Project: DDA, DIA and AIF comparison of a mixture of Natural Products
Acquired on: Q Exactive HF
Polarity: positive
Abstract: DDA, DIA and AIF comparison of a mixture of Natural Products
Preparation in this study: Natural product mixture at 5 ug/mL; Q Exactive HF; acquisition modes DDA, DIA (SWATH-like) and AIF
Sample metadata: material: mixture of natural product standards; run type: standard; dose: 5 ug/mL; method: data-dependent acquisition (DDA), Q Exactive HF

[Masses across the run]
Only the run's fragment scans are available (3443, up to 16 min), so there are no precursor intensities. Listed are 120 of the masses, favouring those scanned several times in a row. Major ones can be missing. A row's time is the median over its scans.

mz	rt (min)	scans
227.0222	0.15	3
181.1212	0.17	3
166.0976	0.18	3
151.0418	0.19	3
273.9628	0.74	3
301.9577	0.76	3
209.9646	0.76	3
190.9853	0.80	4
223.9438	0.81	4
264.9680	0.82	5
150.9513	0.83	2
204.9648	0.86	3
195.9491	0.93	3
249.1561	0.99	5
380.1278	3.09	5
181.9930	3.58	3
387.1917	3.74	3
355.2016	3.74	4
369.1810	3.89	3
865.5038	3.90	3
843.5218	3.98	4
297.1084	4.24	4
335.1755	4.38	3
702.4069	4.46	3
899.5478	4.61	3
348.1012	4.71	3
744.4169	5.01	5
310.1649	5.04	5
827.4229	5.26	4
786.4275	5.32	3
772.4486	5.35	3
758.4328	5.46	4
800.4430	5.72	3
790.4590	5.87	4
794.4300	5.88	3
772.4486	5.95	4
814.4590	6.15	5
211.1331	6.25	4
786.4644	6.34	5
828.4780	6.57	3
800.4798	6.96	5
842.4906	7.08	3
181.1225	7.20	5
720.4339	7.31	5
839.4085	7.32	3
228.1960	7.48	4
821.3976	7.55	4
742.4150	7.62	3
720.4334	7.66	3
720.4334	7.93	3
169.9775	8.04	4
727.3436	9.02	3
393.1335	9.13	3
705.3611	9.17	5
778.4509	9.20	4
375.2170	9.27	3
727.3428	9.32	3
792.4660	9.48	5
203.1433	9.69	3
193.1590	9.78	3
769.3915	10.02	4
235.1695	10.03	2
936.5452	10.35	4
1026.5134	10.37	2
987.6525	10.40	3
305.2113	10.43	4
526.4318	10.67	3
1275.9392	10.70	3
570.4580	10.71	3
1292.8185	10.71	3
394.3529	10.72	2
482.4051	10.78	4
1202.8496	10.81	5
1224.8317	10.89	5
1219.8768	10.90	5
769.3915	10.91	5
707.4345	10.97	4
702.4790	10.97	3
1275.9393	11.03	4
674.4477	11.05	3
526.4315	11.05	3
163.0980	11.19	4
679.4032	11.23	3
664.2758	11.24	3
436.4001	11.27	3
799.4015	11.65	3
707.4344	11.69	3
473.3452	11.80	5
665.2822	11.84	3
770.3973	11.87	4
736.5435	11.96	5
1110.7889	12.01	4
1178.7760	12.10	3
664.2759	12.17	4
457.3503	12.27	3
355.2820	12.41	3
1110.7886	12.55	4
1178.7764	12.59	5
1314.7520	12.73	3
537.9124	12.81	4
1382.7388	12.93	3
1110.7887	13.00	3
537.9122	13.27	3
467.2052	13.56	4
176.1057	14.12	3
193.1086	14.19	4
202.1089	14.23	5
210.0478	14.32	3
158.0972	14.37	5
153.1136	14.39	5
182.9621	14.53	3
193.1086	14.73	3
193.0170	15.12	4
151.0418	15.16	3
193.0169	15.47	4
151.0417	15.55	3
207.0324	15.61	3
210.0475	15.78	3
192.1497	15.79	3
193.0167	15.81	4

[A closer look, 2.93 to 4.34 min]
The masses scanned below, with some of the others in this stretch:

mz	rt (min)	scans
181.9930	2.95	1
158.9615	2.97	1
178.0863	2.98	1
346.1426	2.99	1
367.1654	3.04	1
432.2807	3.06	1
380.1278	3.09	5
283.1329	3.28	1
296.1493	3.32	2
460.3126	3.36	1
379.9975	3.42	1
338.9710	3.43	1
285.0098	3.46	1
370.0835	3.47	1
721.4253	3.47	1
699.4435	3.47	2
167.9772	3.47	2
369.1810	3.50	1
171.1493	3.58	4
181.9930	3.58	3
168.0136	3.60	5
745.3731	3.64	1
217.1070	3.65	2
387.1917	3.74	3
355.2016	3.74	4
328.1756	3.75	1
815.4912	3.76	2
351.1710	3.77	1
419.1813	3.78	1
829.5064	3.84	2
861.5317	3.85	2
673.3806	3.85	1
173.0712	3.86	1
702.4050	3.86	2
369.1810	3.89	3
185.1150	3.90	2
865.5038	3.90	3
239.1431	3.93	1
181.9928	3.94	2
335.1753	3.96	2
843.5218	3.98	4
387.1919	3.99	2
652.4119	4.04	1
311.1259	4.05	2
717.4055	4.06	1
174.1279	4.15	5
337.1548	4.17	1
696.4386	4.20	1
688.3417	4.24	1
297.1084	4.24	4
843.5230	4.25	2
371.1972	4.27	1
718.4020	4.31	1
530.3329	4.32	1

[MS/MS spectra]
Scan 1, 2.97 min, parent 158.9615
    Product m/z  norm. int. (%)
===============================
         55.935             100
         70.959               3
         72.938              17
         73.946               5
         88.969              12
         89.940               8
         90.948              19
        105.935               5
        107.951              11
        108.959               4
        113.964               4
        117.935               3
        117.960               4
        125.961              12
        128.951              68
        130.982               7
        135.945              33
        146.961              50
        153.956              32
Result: Reads as salt cluster ion.

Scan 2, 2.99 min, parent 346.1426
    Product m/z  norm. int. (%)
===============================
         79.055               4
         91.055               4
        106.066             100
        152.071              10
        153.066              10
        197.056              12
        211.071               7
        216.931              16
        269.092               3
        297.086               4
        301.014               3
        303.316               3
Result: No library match. No confident formula. Fragments with one fitting formula: 153.066 C7H9N2O2+, 152.071 C8H10NO2+, 106.066 C7H8N+.

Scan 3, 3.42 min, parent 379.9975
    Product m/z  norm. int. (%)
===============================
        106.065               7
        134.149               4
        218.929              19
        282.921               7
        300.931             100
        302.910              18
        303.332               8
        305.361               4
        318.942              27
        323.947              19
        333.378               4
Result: Reads as inorganic or metal-containing ion.

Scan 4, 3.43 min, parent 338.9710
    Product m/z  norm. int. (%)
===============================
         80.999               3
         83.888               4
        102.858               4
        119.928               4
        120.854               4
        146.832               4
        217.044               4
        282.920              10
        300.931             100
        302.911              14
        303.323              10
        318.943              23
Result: Reads as inorganic or metal-containing ion.

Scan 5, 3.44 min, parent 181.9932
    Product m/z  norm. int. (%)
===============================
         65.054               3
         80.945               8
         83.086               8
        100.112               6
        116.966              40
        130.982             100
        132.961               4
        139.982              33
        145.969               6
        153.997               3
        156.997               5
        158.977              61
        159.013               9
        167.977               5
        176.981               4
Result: Reads as inorganic or metal-containing ion.

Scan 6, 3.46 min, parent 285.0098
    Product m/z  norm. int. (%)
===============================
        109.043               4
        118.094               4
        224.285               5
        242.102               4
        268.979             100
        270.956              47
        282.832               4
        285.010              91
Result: Reads as inorganic or metal-containing ion.

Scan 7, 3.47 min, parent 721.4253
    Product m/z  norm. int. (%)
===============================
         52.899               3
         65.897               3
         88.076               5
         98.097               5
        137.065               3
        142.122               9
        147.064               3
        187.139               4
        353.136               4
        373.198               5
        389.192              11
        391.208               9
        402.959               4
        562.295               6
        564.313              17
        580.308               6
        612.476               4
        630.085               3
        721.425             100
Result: Tentatively COC1C(O)CC(=O)OC(C)CC=CC=CC(OC2CCC(N(C)C)C(C)O2)C(C)CC(CC=O)C1OC1OC(C)C(O)C(N(C)C)C1O (C36H62N2O11, [M+Na]+). Likely class: Organooxygen compounds.
Peak assignments:
88.076: C4H10NO+
98.097: C6H12N+
142.122: C8H16NO+
389.192: C17H29N2O8+
391.208: C17H31N2O8+
564.313: C28H47NNaO9+ (loss of C8H15NO2)
721.425: C36H62N2NaO11+ precursor
Candidates for C36H62N2O11 [M+Na]+, with the chance of each:
COC1C(O)CC(=O)OC(C)CC=CC=CC(OC2CCC(N(C)C)C(C)O2)C(C)CC(CC=O)C1OC1OC(C)C(O)C(N(C)C)C1O, p=0.56
COC1C(O)CC(=O)OC(C)CC=CC=CC(OC2CC(N(C)C)CC(C)O2)C(C)CC(CC=O)C1OC1OC(C)C(O)C(N(C)C)C1O (in silico), p=0.03
other, p=0.41

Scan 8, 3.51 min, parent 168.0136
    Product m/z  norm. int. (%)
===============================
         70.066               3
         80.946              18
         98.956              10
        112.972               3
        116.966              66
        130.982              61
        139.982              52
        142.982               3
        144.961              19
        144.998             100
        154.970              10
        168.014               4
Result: Reads as inorganic or metal-containing ion.

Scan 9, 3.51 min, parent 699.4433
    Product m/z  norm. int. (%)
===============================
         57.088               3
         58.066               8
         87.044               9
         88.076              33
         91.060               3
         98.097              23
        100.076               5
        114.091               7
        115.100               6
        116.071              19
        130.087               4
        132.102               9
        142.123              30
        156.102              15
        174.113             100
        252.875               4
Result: Appears at about the same time as scan 7, and together they fit one molecule, C36H62N2O11, as [M+Na]+ there and [M+H]+ here. [M+H]+ of C36H62N2O11; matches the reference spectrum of COC1C(O)CC(=O)OC(C)CC=CC=CC(OC2CCC(N(C)C)C(C)O2)C(C)CC(CC=O)C1OC1OC(C)C(O)C(N(C)C)C1O.
Peak assignments:
88.076: C4H10NO+
98.097: C6H12N+
100.076: C5H10NO+
114.091: C6H12NO+
116.071: C5H10NO2+
132.102: C6H14NO2+
142.123: C8H16NO+ (*C1CCC(N(C)C)C(C)O1)
156.102: C8H14NO2+
174.113: C8H16NO3+ (*C1OC(C)C(O)C(N(C)C)C1O)

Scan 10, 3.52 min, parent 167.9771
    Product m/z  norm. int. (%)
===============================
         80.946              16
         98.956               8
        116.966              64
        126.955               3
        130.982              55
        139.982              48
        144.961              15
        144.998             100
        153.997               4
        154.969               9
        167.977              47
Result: Reads as inorganic or metal-containing ion.

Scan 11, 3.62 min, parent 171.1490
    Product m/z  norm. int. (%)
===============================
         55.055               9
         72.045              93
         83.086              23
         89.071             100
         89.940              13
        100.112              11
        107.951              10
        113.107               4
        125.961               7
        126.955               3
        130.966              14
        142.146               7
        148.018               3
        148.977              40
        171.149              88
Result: C9H19N2O+; most likely C9H18N2O as [M+H]+. No structure assigned.
Peak assignments:
55.055: C4H7+ (loss of C5H12N2O)
72.045: C3H6NO+ (loss of C6H13N)
83.086: C6H11+ (loss of C3H8N2O)
89.071: C3H9N2O+ (loss of C6H10)
100.112: C6H14N+ (loss of C3H5NO)
113.107: C6H13N2+ (loss of C3H6O)
171.149: C9H19N2O+ precursor
Candidates for C9H18N2O [M+H]+, with the chance of each:
3-Cyclohexyl-1,1-dimethylurea, CN(C)C(=O)NC1CCCCC1, p=0.49
other, p=0.51

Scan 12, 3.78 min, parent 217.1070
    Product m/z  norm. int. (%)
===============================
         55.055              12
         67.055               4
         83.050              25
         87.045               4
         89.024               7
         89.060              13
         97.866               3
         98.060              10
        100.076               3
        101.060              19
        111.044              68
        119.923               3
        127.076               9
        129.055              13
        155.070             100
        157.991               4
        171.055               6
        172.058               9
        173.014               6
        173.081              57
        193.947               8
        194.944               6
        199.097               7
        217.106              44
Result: Tentatively Lactone G (AA-DEG), O=C1CCCCC(=O)OCCOCCO1 (C10H16O5, [M+H]+).
Peak assignments:
55.055: C4H7+ (loss of C6H10O5)
67.055: C5H7+ (loss of C5H10O5)
83.050: C5H7O+ (loss of C5H10O4)
89.024: C3H5O3+ (loss of C7H12O2)
89.060: C4H9O2+ (loss of C6H8O3)
101.060: C5H9O2+ (loss of C5H8O3)
111.044: C6H7O2+ (loss of C4H10O3)
127.076: C7H11O2+ (loss of C3H6O3)
129.055: C6H9O3+ (loss of C4H8O2)
155.070: C8H11O3+ (loss of C2H6O2)
173.081: C8H13O4+ (loss of C2H4O)
199.097: C10H15O4+ (loss of H2O)
217.106: C10H17O5+ precursor
Candidates for C10H16O5 [M+H]+, with the chance of each:
Lactone G (AA-DEG), O=C1CCCCC(=O)OCCOCCO1, p=0.61
other, p=0.39

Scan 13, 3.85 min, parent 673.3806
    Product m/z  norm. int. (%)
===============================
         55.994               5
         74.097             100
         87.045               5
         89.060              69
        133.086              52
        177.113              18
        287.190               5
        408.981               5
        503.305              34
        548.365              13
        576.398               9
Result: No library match. No confident formula. Fragments with one fitting formula: 133.086 C6H13O3+, 89.060 C4H9O2+, 74.097 C4H12N+.

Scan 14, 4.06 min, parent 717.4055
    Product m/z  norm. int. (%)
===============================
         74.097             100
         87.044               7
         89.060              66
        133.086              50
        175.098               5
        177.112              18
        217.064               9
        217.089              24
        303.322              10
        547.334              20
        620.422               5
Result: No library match. No confident formula. Fragments with one fitting formula: 133.086 C6H13O3+, 89.060 C4H9O2+, 87.044 C4H7O2+, 74.097 C4H12N+.

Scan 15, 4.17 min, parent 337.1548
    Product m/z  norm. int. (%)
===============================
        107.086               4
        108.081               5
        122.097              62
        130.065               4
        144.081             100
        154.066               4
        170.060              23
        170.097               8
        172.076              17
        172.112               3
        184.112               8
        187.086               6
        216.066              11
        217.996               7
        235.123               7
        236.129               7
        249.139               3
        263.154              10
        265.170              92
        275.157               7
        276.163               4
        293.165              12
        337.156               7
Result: C20H21N2O3+; most likely C20H20N2O3 as [M+H]+. No structure assigned.
Peak assignments:
108.081: C7H10N+
122.097: C8H12N+
144.081: C10H10N+ (loss of C10H11NO3)
170.060: C11H8NO+ (loss of C9H13NO2)
170.097: C12H12N+ (loss of C8H9NO3)
172.076: C11H10NO+ (loss of C9H11NO2)
184.112: C13H14N+ (loss of C7H7NO3)
187.086: C11H11N2O+ (loss of C9H10O2)
216.066: C12H10NO3+ (loss of C8H11N)
235.123: C16H15N2+ (loss of C4H6O3)
263.154: C18H19N2+ (loss of C2H2O3)
265.170: C18H21N2+ (loss of C2O3)
293.165: C19H21N2O+ (loss of CO2)
337.156: C20H21N2O3+ precursor

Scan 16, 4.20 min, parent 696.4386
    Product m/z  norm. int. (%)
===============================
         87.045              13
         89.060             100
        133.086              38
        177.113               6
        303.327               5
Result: [M+NH4]+ of C30H62O16, probably HO-PEG15-OH, OCCOCCOCCOCCOCCOCCOCCOCCOCCOCCOCCOCCOCCOCCOCCO. Likely class: Organooxygen compounds.
Peak assignments:
87.045: C4H7O2+
89.060: C4H9O2+ (*CCOCCO)
133.086: C6H13O3+ (*CCOCCOCCO)
177.113: C8H17O4+ (*CCOCCOCCOCCO)
Candidates for C30H62O16 [M+NH4]+, with the chance of each:
HO-PEG15-OH, OCCOCCOCCOCCOCCOCCOCCOCCOCCOCCOCCOCCOCCOCCOCCO, p=0.89
other, p=0.11

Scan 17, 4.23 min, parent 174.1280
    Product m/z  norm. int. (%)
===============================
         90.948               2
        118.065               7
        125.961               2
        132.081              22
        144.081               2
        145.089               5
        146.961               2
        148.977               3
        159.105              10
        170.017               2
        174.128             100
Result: [M+H]+ of C12H15N; probably 2,2,4-Trimethyl-1,2-dihydroquinoline, CC1=CC(C)(C)Nc2ccccc21 or a near isomer.
Peak assignments:
118.065: C8H8N+ (loss of C4H8)
132.081: C9H10N+ (loss of C3H6)
144.081: C10H10N+ (loss of C2H6)
145.089: C10H11N+•
159.105: C11H13N+•
174.128: C12H16N+ precursor
Candidates for C12H15N [M+H]+, with the chance of each:
2,2,4-Trimethyl-1,2-dihydroquinoline, CC1=CC(C)(C)Nc2ccccc21, p=0.40
other, p=0.60

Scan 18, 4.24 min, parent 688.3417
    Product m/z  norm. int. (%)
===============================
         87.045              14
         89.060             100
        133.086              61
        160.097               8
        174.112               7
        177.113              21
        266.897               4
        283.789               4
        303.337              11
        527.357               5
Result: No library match. No confident formula. Fragments with one fitting formula: 160.097 C7H14NO3+, 133.086 C6H13O3+, 89.060 C4H9O2+, 87.045 C4H7O2+.

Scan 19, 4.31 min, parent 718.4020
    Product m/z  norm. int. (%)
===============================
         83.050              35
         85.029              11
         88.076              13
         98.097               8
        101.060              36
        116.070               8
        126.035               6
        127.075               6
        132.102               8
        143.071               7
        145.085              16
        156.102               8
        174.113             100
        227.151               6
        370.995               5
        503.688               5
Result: [M+H]+ of C35H59NO14; a weak lead is COC1C(O)CC(=O)OC(C)C(O)C=CC=CC(O)C(C)CC(CC=O)C1OC1OC(C)C(OC2CC(C)(O)C(O)C(C)O2)C(N(C)C)C1O or something close to it. Likely class: Organooxygen compounds.
Peak assignments:
83.050: C5H7O+
85.029: C4H5O2+
88.076: C4H10NO+
98.097: C6H12N+
101.060: C5H9O2+
116.070: C5H10NO2+
127.075: C7H11O2+
132.102: C6H14NO2+
143.071: C7H11O3+
145.085: C7H13O3+
156.102: C8H14NO2+
174.113: C8H16NO3+
Candidates for C35H59NO14 [M+H]+, with the chance of each:
COC1C(O)CC(=O)OC(C)C(O)C=CC=CC(O)C(C)CC(CC=O)C1OC1OC(C)C(OC2CC(C)(O)C(O)C(C)O2)C(N(C)C)C1O, p=0.35
other, p=0.65

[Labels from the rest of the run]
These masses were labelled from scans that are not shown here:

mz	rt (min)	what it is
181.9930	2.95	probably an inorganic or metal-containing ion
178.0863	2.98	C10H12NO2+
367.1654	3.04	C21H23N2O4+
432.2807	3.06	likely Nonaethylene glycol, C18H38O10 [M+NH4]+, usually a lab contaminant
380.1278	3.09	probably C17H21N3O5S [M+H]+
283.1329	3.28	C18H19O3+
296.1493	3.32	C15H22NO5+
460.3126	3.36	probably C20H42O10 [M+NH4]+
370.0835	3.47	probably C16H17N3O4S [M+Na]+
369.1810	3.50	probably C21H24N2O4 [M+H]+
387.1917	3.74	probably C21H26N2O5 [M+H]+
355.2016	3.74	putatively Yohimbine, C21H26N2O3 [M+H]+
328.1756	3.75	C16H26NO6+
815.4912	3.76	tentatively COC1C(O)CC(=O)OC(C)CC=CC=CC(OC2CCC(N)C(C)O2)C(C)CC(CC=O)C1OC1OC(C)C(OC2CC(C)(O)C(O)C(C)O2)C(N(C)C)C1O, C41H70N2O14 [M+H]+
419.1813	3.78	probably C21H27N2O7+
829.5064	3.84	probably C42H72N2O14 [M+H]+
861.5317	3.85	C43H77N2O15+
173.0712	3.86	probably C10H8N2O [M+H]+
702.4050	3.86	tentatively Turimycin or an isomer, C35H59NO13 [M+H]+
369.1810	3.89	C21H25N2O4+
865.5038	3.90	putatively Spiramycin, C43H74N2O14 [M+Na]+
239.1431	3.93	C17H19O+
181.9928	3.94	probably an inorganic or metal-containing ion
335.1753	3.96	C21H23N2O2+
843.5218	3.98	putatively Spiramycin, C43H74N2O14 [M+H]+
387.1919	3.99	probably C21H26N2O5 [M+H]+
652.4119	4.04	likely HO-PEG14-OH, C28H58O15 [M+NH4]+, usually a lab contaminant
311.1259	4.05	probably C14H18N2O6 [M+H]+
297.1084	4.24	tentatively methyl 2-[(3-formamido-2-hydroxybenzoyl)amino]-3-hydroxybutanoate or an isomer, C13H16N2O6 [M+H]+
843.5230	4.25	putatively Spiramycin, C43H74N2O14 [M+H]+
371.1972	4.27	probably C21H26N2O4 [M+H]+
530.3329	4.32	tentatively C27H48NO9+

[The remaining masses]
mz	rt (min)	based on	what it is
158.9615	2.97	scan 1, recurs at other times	probably a salt cluster ion (perhaps background, or a peak's tail)
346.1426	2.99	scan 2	unknown
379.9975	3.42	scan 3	probably an inorganic or metal-containing ion
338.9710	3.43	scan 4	probably an inorganic or metal-containing ion
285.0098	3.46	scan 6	probably an inorganic or metal-containing ion
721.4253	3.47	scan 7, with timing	probably [M+Na]+ of the molecule that gives 699.4435 (C36H62N2O11)
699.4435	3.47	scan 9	putatively COC1C(O)CC(=O)OC(C)CC=CC=CC(OC2CCC(N(C)C)C(C)O2)C(C)CC(CC=O)C1OC1OC(C)C(O)C(N(C)C)C1O, C36H62N2O11 [M+H]+
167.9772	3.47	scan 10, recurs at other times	probably an inorganic or metal-containing ion (perhaps background, or a peak's tail)
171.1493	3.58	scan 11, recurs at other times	probably C9H18N2O [M+H]+ (perhaps background, or a peak's tail)
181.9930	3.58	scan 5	probably an inorganic or metal-containing ion
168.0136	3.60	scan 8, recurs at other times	probably an inorganic or metal-containing ion (perhaps background, or a peak's tail)
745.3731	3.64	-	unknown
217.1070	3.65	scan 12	tentatively Lactone G (AA-DEG), C10H16O5 [M+H]+, usually a lab contaminant
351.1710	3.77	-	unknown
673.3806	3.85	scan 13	unknown
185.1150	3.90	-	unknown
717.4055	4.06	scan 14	unknown
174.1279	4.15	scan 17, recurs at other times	likely 2,2,4-Trimethyl-1,2-dihydroquinoline or an isomer, C12H15N [M+H]+, usually a lab contaminant (perhaps background, or a peak's tail)
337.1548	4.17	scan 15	probably C20H20N2O3 [M+H]+
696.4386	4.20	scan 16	likely HO-PEG15-OH, C30H62O16 [M+NH4]+, usually a lab contaminant
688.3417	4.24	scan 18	unknown
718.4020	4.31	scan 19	tentatively COC1C(O)CC(=O)OC(C)C(O)C=CC=CC(O)C(C)CC(CC=O)C1OC1OC(C)C(OC2CC(C)(O)C(O)C(C)O2)C(N(C)C)C1O or an isomer, C35H59NO14 [M+H]+

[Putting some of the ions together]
- At 3.47 min, 2 masses probably come from one molecule, putatively COC1C(O)CC(=O)OC(C)CC=CC=CC(OC2CCC(N(C)C)C(C)O2)C(C)CC(CC=O)C1OC1OC(C)C(O)C(N(C)C)C1O (C36H62N2O11): 699.4435 [M+H]+ and 721.4253 [M+Na]+.